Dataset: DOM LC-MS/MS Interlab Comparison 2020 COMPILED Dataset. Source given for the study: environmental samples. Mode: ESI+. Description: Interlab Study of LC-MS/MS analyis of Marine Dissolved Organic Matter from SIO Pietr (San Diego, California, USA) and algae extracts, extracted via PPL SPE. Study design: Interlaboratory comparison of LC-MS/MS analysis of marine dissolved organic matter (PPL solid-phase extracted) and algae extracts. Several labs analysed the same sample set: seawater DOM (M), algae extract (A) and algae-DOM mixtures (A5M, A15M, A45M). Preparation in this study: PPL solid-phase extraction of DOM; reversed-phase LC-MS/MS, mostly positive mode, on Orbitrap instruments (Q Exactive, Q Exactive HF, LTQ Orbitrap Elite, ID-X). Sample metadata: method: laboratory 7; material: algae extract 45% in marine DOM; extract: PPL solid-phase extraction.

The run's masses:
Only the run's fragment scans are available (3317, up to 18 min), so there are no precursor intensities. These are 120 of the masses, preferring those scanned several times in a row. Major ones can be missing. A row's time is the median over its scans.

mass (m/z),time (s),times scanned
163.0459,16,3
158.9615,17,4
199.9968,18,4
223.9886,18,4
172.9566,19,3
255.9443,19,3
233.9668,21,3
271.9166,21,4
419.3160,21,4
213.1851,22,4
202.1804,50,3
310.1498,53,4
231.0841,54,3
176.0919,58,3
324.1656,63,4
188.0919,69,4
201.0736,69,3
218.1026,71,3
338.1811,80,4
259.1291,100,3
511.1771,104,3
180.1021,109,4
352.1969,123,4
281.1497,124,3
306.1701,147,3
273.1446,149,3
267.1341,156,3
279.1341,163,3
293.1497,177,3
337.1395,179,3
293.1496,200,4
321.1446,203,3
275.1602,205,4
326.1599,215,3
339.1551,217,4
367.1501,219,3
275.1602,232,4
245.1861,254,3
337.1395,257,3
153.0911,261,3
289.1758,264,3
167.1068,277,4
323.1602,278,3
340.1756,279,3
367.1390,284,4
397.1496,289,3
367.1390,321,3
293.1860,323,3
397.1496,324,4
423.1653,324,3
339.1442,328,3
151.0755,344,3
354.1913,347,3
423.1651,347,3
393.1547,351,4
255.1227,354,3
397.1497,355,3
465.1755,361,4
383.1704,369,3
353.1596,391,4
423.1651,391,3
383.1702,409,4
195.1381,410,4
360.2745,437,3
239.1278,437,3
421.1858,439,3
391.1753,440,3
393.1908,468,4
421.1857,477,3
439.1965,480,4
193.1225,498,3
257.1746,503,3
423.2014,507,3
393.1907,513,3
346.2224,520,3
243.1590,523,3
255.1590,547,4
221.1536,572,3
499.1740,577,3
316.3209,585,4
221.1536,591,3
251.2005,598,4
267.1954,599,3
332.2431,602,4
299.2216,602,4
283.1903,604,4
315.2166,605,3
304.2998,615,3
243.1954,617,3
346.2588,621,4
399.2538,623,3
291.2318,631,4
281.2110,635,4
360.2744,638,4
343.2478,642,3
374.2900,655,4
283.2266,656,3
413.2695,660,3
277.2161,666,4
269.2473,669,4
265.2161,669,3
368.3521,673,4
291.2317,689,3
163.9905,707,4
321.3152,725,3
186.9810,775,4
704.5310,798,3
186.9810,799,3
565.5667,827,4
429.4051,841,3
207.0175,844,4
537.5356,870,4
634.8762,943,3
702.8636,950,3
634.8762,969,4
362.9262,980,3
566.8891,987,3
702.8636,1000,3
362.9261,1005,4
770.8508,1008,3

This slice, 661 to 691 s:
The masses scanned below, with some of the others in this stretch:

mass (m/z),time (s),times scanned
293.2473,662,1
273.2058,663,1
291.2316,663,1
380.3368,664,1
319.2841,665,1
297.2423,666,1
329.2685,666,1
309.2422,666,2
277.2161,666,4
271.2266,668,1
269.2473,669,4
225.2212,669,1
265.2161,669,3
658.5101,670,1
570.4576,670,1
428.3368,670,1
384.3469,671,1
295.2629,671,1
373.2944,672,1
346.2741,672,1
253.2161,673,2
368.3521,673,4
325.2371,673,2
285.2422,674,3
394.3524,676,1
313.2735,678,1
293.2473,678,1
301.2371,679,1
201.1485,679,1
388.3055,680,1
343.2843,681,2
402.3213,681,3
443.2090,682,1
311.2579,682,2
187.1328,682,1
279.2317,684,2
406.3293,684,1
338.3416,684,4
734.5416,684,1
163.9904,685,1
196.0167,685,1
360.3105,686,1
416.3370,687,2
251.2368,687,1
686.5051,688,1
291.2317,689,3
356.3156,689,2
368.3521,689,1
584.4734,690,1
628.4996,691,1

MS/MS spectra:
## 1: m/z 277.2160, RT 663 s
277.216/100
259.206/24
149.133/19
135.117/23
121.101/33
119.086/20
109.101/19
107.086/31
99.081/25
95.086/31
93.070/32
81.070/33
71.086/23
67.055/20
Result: Composition C18H29O2+; not identified further.
Peak assignments: m/z 277.216 C18H29O2+ precursor; m/z 259.206 C18H27O+ loss of H2O; m/z 149.133 C11H17+; m/z 135.117 C10H15+; m/z 121.101 C9H13+; m/z 119.086 C9H11+; m/z 109.101 C8H13+; m/z 107.086 C8H11+; m/z 99.081 C6H11O+; m/z 95.086 C7H11+; m/z 93.070 C7H9+; m/z 81.070 C6H9+; m/z 71.086 C5H11+; m/z 67.055 C5H7+

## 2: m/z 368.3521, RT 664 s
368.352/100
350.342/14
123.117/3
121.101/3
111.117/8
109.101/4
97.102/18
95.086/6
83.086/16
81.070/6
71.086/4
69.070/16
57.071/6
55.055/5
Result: Composition C23H46NO2+; not identified further. Likely class: Fatty Acyls.
Peak assignments: m/z 368.352 C23H46NO2+ precursor; m/z 123.117 C9H15+; m/z 121.101 C9H13+; m/z 111.117 C8H15+; m/z 109.101 C8H13+; m/z 97.102 C7H13+; m/z 95.086 C7H11+; m/z 83.086 C6H11+; m/z 81.070 C6H9+; m/z 71.086 C5H11+; m/z 69.070 C5H9+; m/z 57.071 C4H9+; m/z 55.055 C4H7+

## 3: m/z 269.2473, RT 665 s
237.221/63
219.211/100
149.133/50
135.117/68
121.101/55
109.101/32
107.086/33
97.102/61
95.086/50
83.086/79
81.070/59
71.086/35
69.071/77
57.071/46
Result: Composition C17H33O2+; not identified further. Likely class: Fatty Acyls.
Peak assignments: m/z 237.221 C16H29O+ loss of CH4O; m/z 219.211 C16H27+; m/z 135.117 C10H15+; m/z 121.101 C9H13+; m/z 109.101 C8H13+; m/z 107.086 C8H11+; m/z 97.102 C7H13+; m/z 95.086 C7H11+; m/z 83.086 C6H11+; m/z 81.070 C6H9+; m/z 71.086 C5H11+; m/z 69.071 C5H9+; m/z 57.071 C4H9+
Possible structures for C17H34O3 [M+H-H2O]+ (probability): methyl 7-hydroxyhexadecanoate, CCCCCCCCCC(O)CCCCCC(=O)OC (0.07); methyl 10-hydroxyhexadecanoate, CCCCCCC(O)CCCCCCCCC(=O)OC (0.07); methyl 8-hydroxyhexadecanoate, CCCCCCCCC(O)CCCCCCC(=O)OC (0.06); methyl 6-hydroxyhexadecanoate, CCCCCCCCCCC(O)CCCCC(=O)OC (0.05); methyl 9-hydroxyhexadecanoate, CCCCCCCC(O)CCCCCCCC(=O)OC (0.03); not listed (0.72)

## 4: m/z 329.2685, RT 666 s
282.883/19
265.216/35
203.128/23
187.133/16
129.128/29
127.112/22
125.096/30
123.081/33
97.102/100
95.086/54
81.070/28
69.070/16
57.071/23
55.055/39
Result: Likely formula C19H36O4 ([M+H]+, ion C19H37O4+).
Peak assignments: m/z 265.216 C17H29O2+; m/z 203.128 C10H19O4+; m/z 187.133 C10H19O3+; m/z 129.128 C8H17O+; m/z 127.112 C8H15O+; m/z 125.096 C8H13O+; m/z 123.081 C8H11O+; m/z 97.102 C7H13+; m/z 95.086 C7H11+; m/z 81.070 C6H9+; m/z 69.070 C5H9+; m/z 57.071 C4H9+; m/z 55.055 C4H7+

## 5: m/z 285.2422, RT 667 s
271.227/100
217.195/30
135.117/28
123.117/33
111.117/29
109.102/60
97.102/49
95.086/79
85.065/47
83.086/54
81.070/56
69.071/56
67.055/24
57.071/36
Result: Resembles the [M+H]+ spectrum of Methyl 12-hydroxyoctadecanoate (CCCCCCC(O)CCCCCCCCCCC(=O)OC, m/z 315.2894); the precursor differs by -C2H6. Ion C17H33O3+, neutral C17H32O3. The link is tentative.
Peak assignments: m/z 217.195 C16H25+; m/z 135.117 C10H15+; m/z 123.117 C9H15+; m/z 111.117 C8H15+; m/z 109.102 C8H13+; m/z 97.102 C7H13+; m/z 95.086 C7H11+; m/z 85.065 C5H9O+; m/z 83.086 C6H11+; m/z 81.070 C6H9+; m/z 69.071 C5H9+; m/z 67.055 C5H7+; m/z 57.071 C4H9+

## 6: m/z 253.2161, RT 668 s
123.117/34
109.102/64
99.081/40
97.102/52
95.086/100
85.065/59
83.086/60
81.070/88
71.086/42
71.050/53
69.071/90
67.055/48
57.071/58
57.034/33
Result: Composition C16H29O2+; not identified further. Likely class: Fatty Acyls.
Peak assignments: m/z 123.117 C9H15+; m/z 109.102 C8H13+; m/z 99.081 C6H11O+; m/z 97.102 C7H13+; m/z 95.086 C7H11+; m/z 85.065 C5H9O+; m/z 83.086 C6H11+; m/z 81.070 C6H9+; m/z 71.086 C5H11+; m/z 71.050 C4H7O+; m/z 69.071 C5H9+; m/z 67.055 C5H7+; m/z 57.071 C4H9+; m/z 57.034 C3H5O+

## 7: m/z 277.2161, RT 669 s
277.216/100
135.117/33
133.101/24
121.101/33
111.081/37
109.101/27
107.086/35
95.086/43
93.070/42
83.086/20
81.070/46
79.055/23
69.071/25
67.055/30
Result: Composition C18H29O2+; not identified further. Possibly formed in the source.
Peak assignments: m/z 277.216 C18H29O2+ precursor; m/z 135.117 C10H15+; m/z 133.101 C10H13+; m/z 121.101 C9H13+; m/z 111.081 C7H11O+; m/z 109.101 C8H13+; m/z 107.086 C8H11+; m/z 95.086 C7H11+; m/z 93.070 C7H9+; m/z 83.086 C6H11+; m/z 81.070 C6H9+; m/z 79.055 C6H7+; m/z 69.071 C5H9+; m/z 67.055 C5H7+

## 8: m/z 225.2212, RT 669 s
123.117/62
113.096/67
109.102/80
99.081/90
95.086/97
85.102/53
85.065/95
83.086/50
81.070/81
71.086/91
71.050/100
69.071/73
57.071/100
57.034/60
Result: Composition C15H29O+; not identified further.
Peak assignments: m/z 123.117 C9H15+; m/z 113.096 C7H13O+; m/z 109.102 C8H13+; m/z 99.081 C6H11O+; m/z 95.086 C7H11+; m/z 85.102 C6H13+; m/z 85.065 C5H9O+; m/z 83.086 C6H11+; m/z 81.070 C6H9+; m/z 71.086 C5H11+; m/z 71.050 C4H7O+; m/z 69.071 C5H9+; m/z 57.071 C4H9+; m/z 57.034 C3H5O+

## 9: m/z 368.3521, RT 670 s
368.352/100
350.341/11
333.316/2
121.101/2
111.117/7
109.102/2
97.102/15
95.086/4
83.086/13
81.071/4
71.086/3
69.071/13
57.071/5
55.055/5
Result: Composition C23H46NO2+; not identified further. Likely class: Fatty Acyls.
Peak assignments: m/z 368.352 C23H46NO2+ precursor; m/z 333.316 C23H41O+ loss of H2O + NH3; m/z 121.101 C9H13+; m/z 111.117 C8H15+; m/z 109.102 C8H13+; m/z 97.102 C7H13+; m/z 95.086 C7H11+; m/z 83.086 C6H11+; m/z 81.071 C6H9+; m/z 71.086 C5H11+; m/z 69.071 C5H9+; m/z 57.071 C4H9+; m/z 55.055 C4H7+

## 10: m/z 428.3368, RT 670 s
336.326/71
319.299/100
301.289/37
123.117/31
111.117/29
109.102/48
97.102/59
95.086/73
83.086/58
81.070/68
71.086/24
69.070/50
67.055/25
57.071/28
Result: Composition C24H46NO5+; not identified further.
Peak assignments: m/z 123.117 C9H15+; m/z 111.117 C8H15+; m/z 109.102 C8H13+; m/z 97.102 C7H13+; m/z 95.086 C7H11+; m/z 83.086 C6H11+; m/z 81.070 C6H9+; m/z 71.086 C5H11+; m/z 69.070 C5H9+; m/z 67.055 C5H7+; m/z 57.071 C4H9+

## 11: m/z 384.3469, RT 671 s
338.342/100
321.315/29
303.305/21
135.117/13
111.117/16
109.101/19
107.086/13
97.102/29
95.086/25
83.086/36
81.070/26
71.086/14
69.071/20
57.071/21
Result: Likely formula C23H45NO3 ([M+H]+, ion C23H46NO3+).
Peak assignments: m/z 338.342 C22H44NO+ loss of CH2O2; m/z 321.315 C22H41O+ loss of CH5NO2; m/z 303.305 C22H39+; m/z 135.117 C10H15+; m/z 111.117 C8H15+; m/z 109.101 C8H13+; m/z 107.086 C8H11+; m/z 97.102 C7H13+; m/z 95.086 C7H11+; m/z 83.086 C6H11+; m/z 81.070 C6H9+; m/z 71.086 C5H11+; m/z 69.071 C5H9+; m/z 57.071 C4H9+
Possible structures for C23H45NO3 [M+H]+ (probability): 23-amino-23-oxotricosanoic acid, NC(=O)CCCCCCCCCCCCCCCCCCCCCC(=O)O (0.14); not listed (0.86)

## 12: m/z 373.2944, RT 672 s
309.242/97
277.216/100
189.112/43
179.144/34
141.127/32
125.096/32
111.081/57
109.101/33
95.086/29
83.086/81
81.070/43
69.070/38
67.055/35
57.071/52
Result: Likely formula C21H40O5 ([M+H]+, ion C21H41O5+).
Peak assignments: m/z 309.242 C19H33O3+; m/z 277.216 C18H29O2+; m/z 189.112 C9H17O4+; m/z 179.144 C12H19O+; m/z 141.127 C9H17O+; m/z 125.096 C8H13O+; m/z 111.081 C7H11O+; m/z 109.101 C8H13+; m/z 95.086 C7H11+; m/z 83.086 C6H11+; m/z 81.070 C6H9+; m/z 69.070 C5H9+; m/z 67.055 C5H7+; m/z 57.071 C4H9+

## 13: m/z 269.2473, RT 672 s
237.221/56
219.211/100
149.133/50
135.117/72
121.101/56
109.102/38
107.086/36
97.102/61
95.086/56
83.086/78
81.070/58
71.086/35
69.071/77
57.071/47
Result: Composition C17H33O2+; not identified further. Likely class: Fatty Acyls.
Peak assignments: m/z 237.221 C16H29O+ loss of CH4O; m/z 219.211 C16H27+; m/z 135.117 C10H15+; m/z 121.101 C9H13+; m/z 109.102 C8H13+; m/z 107.086 C8H11+; m/z 97.102 C7H13+; m/z 95.086 C7H11+; m/z 83.086 C6H11+; m/z 81.070 C6H9+; m/z 71.086 C5H11+; m/z 69.071 C5H9+; m/z 57.071 C4H9+
Possible structures for C17H34O3 [M+H-H2O]+ (probability): methyl 7-hydroxyhexadecanoate, CCCCCCCCCC(O)CCCCCC(=O)OC (0.07); methyl 10-hydroxyhexadecanoate, CCCCCCC(O)CCCCCCCCC(=O)OC (0.07); methyl 8-hydroxyhexadecanoate, CCCCCCCCC(O)CCCCCCC(=O)OC (0.06); methyl 6-hydroxyhexadecanoate, CCCCCCCCCCC(O)CCCCC(=O)OC (0.05); methyl 9-hydroxyhexadecanoate, CCCCCCCC(O)CCCCCCCC(=O)OC (0.03); not listed (0.72)

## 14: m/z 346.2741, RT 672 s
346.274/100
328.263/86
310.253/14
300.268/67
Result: Composition C22H36NO2+; not identified further.

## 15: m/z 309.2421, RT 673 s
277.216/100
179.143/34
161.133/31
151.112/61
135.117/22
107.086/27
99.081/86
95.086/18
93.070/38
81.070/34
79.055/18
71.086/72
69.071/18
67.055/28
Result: Composition C19H33O3+; not identified further. Likely class: Fatty Acyls.
Peak assignments: m/z 277.216 C18H29O2+ loss of CH4O; m/z 179.143 C12H19O+; m/z 161.133 C12H17+; m/z 151.112 C10H15O+; m/z 135.117 C10H15+; m/z 107.086 C8H11+; m/z 99.081 C6H11O+; m/z 95.086 C7H11+; m/z 93.070 C7H9+; m/z 81.070 C6H9+; m/z 79.055 C6H7+; m/z 71.086 C5H11+; m/z 69.071 C5H9+; m/z 67.055 C5H7+

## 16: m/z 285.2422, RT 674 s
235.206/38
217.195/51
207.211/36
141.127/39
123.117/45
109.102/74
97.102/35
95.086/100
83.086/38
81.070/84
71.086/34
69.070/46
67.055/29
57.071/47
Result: Level 3: related to the [M+H]+ ion of Methyl 12-hydroxyoctadecanoate, CCCCCCC(O)CCCCCCCCCCC(=O)OC, with -C2H6 (-30.0470 Da). That gives C17H32O3 ([M+H]+). The formula is firmer than the structure.
Peak assignments: m/z 235.206 C16H27O+; m/z 217.195 C16H25+; m/z 123.117 C9H15+; m/z 109.102 C8H13+; m/z 97.102 C7H13+; m/z 95.086 C7H11+; m/z 83.086 C6H11+; m/z 81.070 C6H9+; m/z 71.086 C5H11+; m/z 69.070 C5H9+; m/z 67.055 C5H7+; m/z 57.071 C4H9+

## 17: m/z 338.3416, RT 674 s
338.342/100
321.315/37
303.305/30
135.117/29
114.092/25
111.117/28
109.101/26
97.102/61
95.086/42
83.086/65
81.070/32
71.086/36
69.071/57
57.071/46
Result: Composition C22H44NO+; not identified further. Likely class: Fatty Acyls.
Peak assignments: m/z 338.342 C22H44NO+ precursor; m/z 321.315 C22H41O+ loss of NH3; m/z 303.305 C22H39+ loss of H2O + NH3; m/z 135.117 C10H15+; m/z 114.092 C6H12NO+; m/z 111.117 C8H15+; m/z 109.101 C8H13+; m/z 97.102 C7H13+; m/z 95.086 C7H11+; m/z 83.086 C6H11+; m/z 81.070 C6H9+; m/z 71.086 C5H11+; m/z 69.071 C5H9+; m/z 57.071 C4H9+

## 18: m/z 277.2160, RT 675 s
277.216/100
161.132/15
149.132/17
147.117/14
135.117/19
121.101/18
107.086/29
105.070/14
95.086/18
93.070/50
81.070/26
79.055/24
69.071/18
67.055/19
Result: Composition C18H29O2+; not identified further. Possibly formed in the source.
Peak assignments: m/z 277.216 C18H29O2+ precursor; m/z 161.132 C12H17+; m/z 149.132 C11H17+; m/z 147.117 C11H15+; m/z 135.117 C10H15+; m/z 121.101 C9H13+; m/z 107.086 C8H11+; m/z 105.070 C8H9+; m/z 95.086 C7H11+; m/z 93.070 C7H9+; m/z 81.070 C6H9+; m/z 79.055 C6H7+; m/z 69.071 C5H9+; m/z 67.055 C5H7+

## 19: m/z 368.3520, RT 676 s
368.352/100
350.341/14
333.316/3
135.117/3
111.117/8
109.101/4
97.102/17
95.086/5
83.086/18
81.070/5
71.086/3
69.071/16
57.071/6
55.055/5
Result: Composition C23H46NO2+; not identified further. Likely class: Fatty Acyls.
Peak assignments: m/z 368.352 C23H46NO2+ precursor; m/z 333.316 C23H41O+ loss of H2O + NH3; m/z 135.117 C10H15+; m/z 111.117 C8H15+; m/z 109.101 C8H13+; m/z 97.102 C7H13+; m/z 95.086 C7H11+; m/z 83.086 C6H11+; m/z 81.070 C6H9+; m/z 71.086 C5H11+; m/z 69.071 C5H9+; m/z 57.071 C4H9+; m/z 55.055 C4H7+

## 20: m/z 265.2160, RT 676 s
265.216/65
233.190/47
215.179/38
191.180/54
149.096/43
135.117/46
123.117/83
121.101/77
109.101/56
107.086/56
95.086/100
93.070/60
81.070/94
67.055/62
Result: Composition C17H29O2+; not identified further. Likely class: Fatty Acyls.
Peak assignments: m/z 265.216 C17H29O2+ precursor; m/z 233.190 C16H25O+ loss of CH4O; m/z 215.179 C16H23+; m/z 191.180 C14H23+ loss of C3H6O2; m/z 149.096 C10H13O+; m/z 135.117 C10H15+; m/z 123.117 C9H15+; m/z 121.101 C9H13+; m/z 109.101 C8H13+; m/z 107.086 C8H11+; m/z 95.086 C7H11+; m/z 93.070 C7H9+; m/z 81.070 C6H9+; m/z 67.055 C5H7+

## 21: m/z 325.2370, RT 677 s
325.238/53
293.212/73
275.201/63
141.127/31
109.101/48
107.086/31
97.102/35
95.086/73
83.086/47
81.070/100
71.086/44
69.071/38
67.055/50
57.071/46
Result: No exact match. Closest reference: 8-hydroxy-8-(3-octyloxiran-2-yl)octanoic acid, CCCCCCCCC1OC1C(O)CCCCCCC(=O)O ([M+H-2H2O]+ 279.2319), shifted by +46.0055 (+CH2O2). That gives C19H33O4+. The formula is firmer than the structure.
Peak assignments: m/z 325.238 C19H33O4+ precursor; m/z 141.127 C9H17O+; m/z 109.101 C8H13+; m/z 107.086 C8H11+; m/z 97.102 C7H13+; m/z 95.086 C7H11+; m/z 83.086 C6H11+; m/z 81.070 C6H9+; m/z 71.086 C5H11+; m/z 69.071 C5H9+; m/z 67.055 C5H7+; m/z 57.071 C4H9+

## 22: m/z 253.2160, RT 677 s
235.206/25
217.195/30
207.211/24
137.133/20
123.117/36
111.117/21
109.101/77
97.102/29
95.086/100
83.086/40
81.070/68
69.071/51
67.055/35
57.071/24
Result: Composition C16H29O2+; not identified further. Likely class: Fatty Acyls.
Peak assignments: m/z 235.206 C16H27O+ loss of H2O; m/z 217.195 C16H25+ loss of 2 H2O; m/z 207.211 C15H27+ loss of CH2O2; m/z 137.133 C10H17+; m/z 123.117 C9H15+; m/z 111.117 C8H15+; m/z 109.101 C8H13+; m/z 97.102 C7H13+; m/z 95.086 C7H11+; m/z 83.086 C6H11+; m/z 81.070 C6H9+; m/z 69.071 C5H9+; m/z 67.055 C5H7+; m/z 57.071 C4H9+

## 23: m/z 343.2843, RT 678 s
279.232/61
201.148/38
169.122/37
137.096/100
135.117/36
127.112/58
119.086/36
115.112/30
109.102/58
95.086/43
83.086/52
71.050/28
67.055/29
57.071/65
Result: Likely formula C20H38O4 ([M+H]+, ion C20H39O4+).
Peak assignments: m/z 279.232 C18H31O2+; m/z 201.148 C11H21O3+; m/z 169.122 C10H17O2+; m/z 137.096 C9H13O+; m/z 135.117 C10H15+; m/z 127.112 C8H15O+; m/z 119.086 C9H11+; m/z 115.112 C7H15O+; m/z 109.102 C8H13+; m/z 95.086 C7H11+; m/z 83.086 C6H11+; m/z 71.050 C4H7O+; m/z 67.055 C5H7+; m/z 57.071 C4H9+

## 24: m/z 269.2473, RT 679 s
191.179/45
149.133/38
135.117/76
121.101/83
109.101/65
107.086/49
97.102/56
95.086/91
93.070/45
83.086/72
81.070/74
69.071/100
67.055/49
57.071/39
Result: Likely formula C17H32O2 ([M+H]+, ion C17H33O2+). Likely class: Fatty Acyls.
Peak assignments: m/z 191.179 C14H23+; m/z 135.117 C10H15+; m/z 121.101 C9H13+; m/z 109.101 C8H13+; m/z 107.086 C8H11+; m/z 97.102 C7H13+; m/z 95.086 C7H11+; m/z 93.070 C7H9+; m/z 83.086 C6H11+; m/z 81.070 C6H9+; m/z 69.071 C5H9+; m/z 67.055 C5H7+; m/z 57.071 C4H9+

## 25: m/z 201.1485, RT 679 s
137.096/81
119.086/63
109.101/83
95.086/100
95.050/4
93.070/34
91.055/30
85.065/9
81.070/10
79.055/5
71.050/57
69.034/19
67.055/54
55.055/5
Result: Composition C11H21O3+; not identified further.
Peak assignments: m/z 137.096 C9H13O+; m/z 119.086 C9H11+; m/z 109.101 C8H13+ loss of C3H8O3; m/z 95.086 C7H11+; m/z 93.070 C7H9+; m/z 91.055 C7H7+; m/z 85.065 C5H9O+; m/z 81.070 C6H9+; m/z 79.055 C6H7+; m/z 71.050 C4H7O+; m/z 69.034 C4H5O+; m/z 67.055 C5H7+; m/z 55.055 C4H7+

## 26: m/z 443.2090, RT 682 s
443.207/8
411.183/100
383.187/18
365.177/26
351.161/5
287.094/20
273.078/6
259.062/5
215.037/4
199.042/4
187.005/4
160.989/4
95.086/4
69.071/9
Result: Losses from the precursor: CH4O to 411.183. Small ions: 69.071 C5H9+. No formula scored well. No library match.

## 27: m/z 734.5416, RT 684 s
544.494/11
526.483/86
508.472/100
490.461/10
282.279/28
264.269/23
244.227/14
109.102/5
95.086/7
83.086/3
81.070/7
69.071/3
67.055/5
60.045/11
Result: Small ions: 95.086 C7H11+, 81.070 C6H9+. No formula scored well. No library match.

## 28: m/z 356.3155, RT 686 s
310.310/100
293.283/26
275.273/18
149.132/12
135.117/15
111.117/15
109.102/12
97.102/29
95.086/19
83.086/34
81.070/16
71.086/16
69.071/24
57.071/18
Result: Likely formula C21H41NO3 ([M+H]+, ion C21H42NO3+).
Peak assignments: m/z 310.310 C20H40NO+ loss of CH2O2; m/z 275.273 C20H35+; m/z 149.132 C11H17+; m/z 135.117 C10H15+; m/z 111.117 C8H15+; m/z 109.102 C8H13+; m/z 97.102 C7H13+; m/z 95.086 C7H11+; m/z 83.086 C6H11+; m/z 81.070 C6H9+; m/z 71.086 C5H11+; m/z 69.071 C5H9+; m/z 57.071 C4H9+

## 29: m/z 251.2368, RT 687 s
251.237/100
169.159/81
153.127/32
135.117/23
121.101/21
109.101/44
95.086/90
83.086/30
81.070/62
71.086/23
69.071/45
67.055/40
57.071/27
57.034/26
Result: Likely formula C17H30O ([M+H]+, ion C17H31O+). Likely class: Organooxygen compounds.
Peak assignments: m/z 251.237 C17H31O+ precursor; m/z 169.159 C11H21O+ loss of C6H10; m/z 153.127 C10H17O+ loss of C7H14; m/z 135.117 C10H15+; m/z 121.101 C9H13+; m/z 109.101 C8H13+; m/z 95.086 C7H11+; m/z 83.086 C6H11+; m/z 81.070 C6H9+; m/z 71.086 C5H11+; m/z 69.071 C5H9+; m/z 67.055 C5H7+; m/z 57.071 C4H9+; m/z 57.034 C3H5O+
Possible structures for C17H30O [M+H]+ (probability): CCCCCCCCC(=O)C=CC1CCCCC1 (in silico) (0.11); not listed (0.89)

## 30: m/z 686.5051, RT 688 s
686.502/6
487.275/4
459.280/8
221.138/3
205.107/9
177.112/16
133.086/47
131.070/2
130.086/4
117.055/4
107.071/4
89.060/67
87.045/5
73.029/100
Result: Likely formula C34H68O12 ([M+NH4]+, ion C34H72NO12+).
Peak assignments: m/z 686.502 C34H72NO12+ precursor; m/z 487.275 C21H43O12+; m/z 459.280 C20H43O11+; m/z 205.107 C9H17O5+; m/z 177.112 C8H17O4+; m/z 133.086 C6H13O3+; m/z 107.071 C4H11O3+; m/z 89.060 C4H9O2+; m/z 87.045 C4H7O2+; m/z 73.029 C3H5O2+
Possible structures for C34H68O12 [M+NH4]+ (probability): CCCCCCCCCCCCCOCCOCCOCCOCCOCCOCCOCCOCCOCCOCCC(=O)O (0.17); CCCCCCCCCCCCCOCCOCCOCCOCCOCCOCCOCCOCCOCCOCCOC=O (in silico) (0.12); not listed (0.71)

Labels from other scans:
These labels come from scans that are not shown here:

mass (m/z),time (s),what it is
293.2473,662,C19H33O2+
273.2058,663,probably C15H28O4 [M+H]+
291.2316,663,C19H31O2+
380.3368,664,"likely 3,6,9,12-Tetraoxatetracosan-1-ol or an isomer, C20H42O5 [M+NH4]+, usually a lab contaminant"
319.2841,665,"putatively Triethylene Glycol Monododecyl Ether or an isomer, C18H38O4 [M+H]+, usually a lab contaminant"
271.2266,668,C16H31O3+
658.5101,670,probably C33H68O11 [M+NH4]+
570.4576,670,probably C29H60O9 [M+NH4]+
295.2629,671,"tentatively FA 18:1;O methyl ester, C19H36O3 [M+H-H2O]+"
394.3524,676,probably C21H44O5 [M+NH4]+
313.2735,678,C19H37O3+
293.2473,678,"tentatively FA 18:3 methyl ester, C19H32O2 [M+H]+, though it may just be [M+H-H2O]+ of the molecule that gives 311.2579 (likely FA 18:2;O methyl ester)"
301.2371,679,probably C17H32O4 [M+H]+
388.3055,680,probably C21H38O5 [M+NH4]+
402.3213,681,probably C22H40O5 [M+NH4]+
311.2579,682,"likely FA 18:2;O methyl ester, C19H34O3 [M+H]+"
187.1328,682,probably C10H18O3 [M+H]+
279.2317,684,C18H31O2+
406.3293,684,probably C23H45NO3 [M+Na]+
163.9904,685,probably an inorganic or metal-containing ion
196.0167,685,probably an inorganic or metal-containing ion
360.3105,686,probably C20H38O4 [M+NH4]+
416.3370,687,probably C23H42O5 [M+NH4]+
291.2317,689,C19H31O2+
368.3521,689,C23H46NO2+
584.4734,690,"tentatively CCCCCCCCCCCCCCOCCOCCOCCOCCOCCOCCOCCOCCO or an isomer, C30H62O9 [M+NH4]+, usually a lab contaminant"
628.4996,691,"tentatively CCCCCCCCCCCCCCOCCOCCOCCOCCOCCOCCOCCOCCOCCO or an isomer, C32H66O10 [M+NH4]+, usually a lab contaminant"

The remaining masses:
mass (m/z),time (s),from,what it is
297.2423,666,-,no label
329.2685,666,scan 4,probably C19H36O4 [M+H]+
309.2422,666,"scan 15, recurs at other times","C19H33O3+ (perhaps background, or a peak's tail)"
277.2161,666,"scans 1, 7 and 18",C18H29O2+
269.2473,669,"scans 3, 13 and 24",probably C17H32O2 [M+H]+
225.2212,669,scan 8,C15H29O+
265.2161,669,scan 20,C17H29O2+
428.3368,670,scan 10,C24H46NO5+
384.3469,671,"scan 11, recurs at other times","probably C23H45NO3 [M+H]+ (perhaps background, or a peak's tail)"
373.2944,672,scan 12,probably C21H40O5 [M+H]+
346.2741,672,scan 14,probably C22H36NO2+
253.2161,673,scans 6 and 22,C16H29O2+
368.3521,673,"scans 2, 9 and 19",C23H46NO2+
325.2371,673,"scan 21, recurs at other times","C19H33O4+ (perhaps background, or a peak's tail)"
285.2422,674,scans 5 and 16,probably C17H32O3 [M+H]+
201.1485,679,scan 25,C11H21O3+
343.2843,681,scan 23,probably C20H38O4 [M+H]+
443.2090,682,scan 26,no label
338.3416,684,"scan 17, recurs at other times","C22H44NO+ (perhaps background, or a peak's tail)"
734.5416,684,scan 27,no label
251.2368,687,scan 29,probably C17H30O [M+H]+
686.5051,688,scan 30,probably C34H68O12 [M+NH4]+
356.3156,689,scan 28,probably C21H41NO3 [M+H]+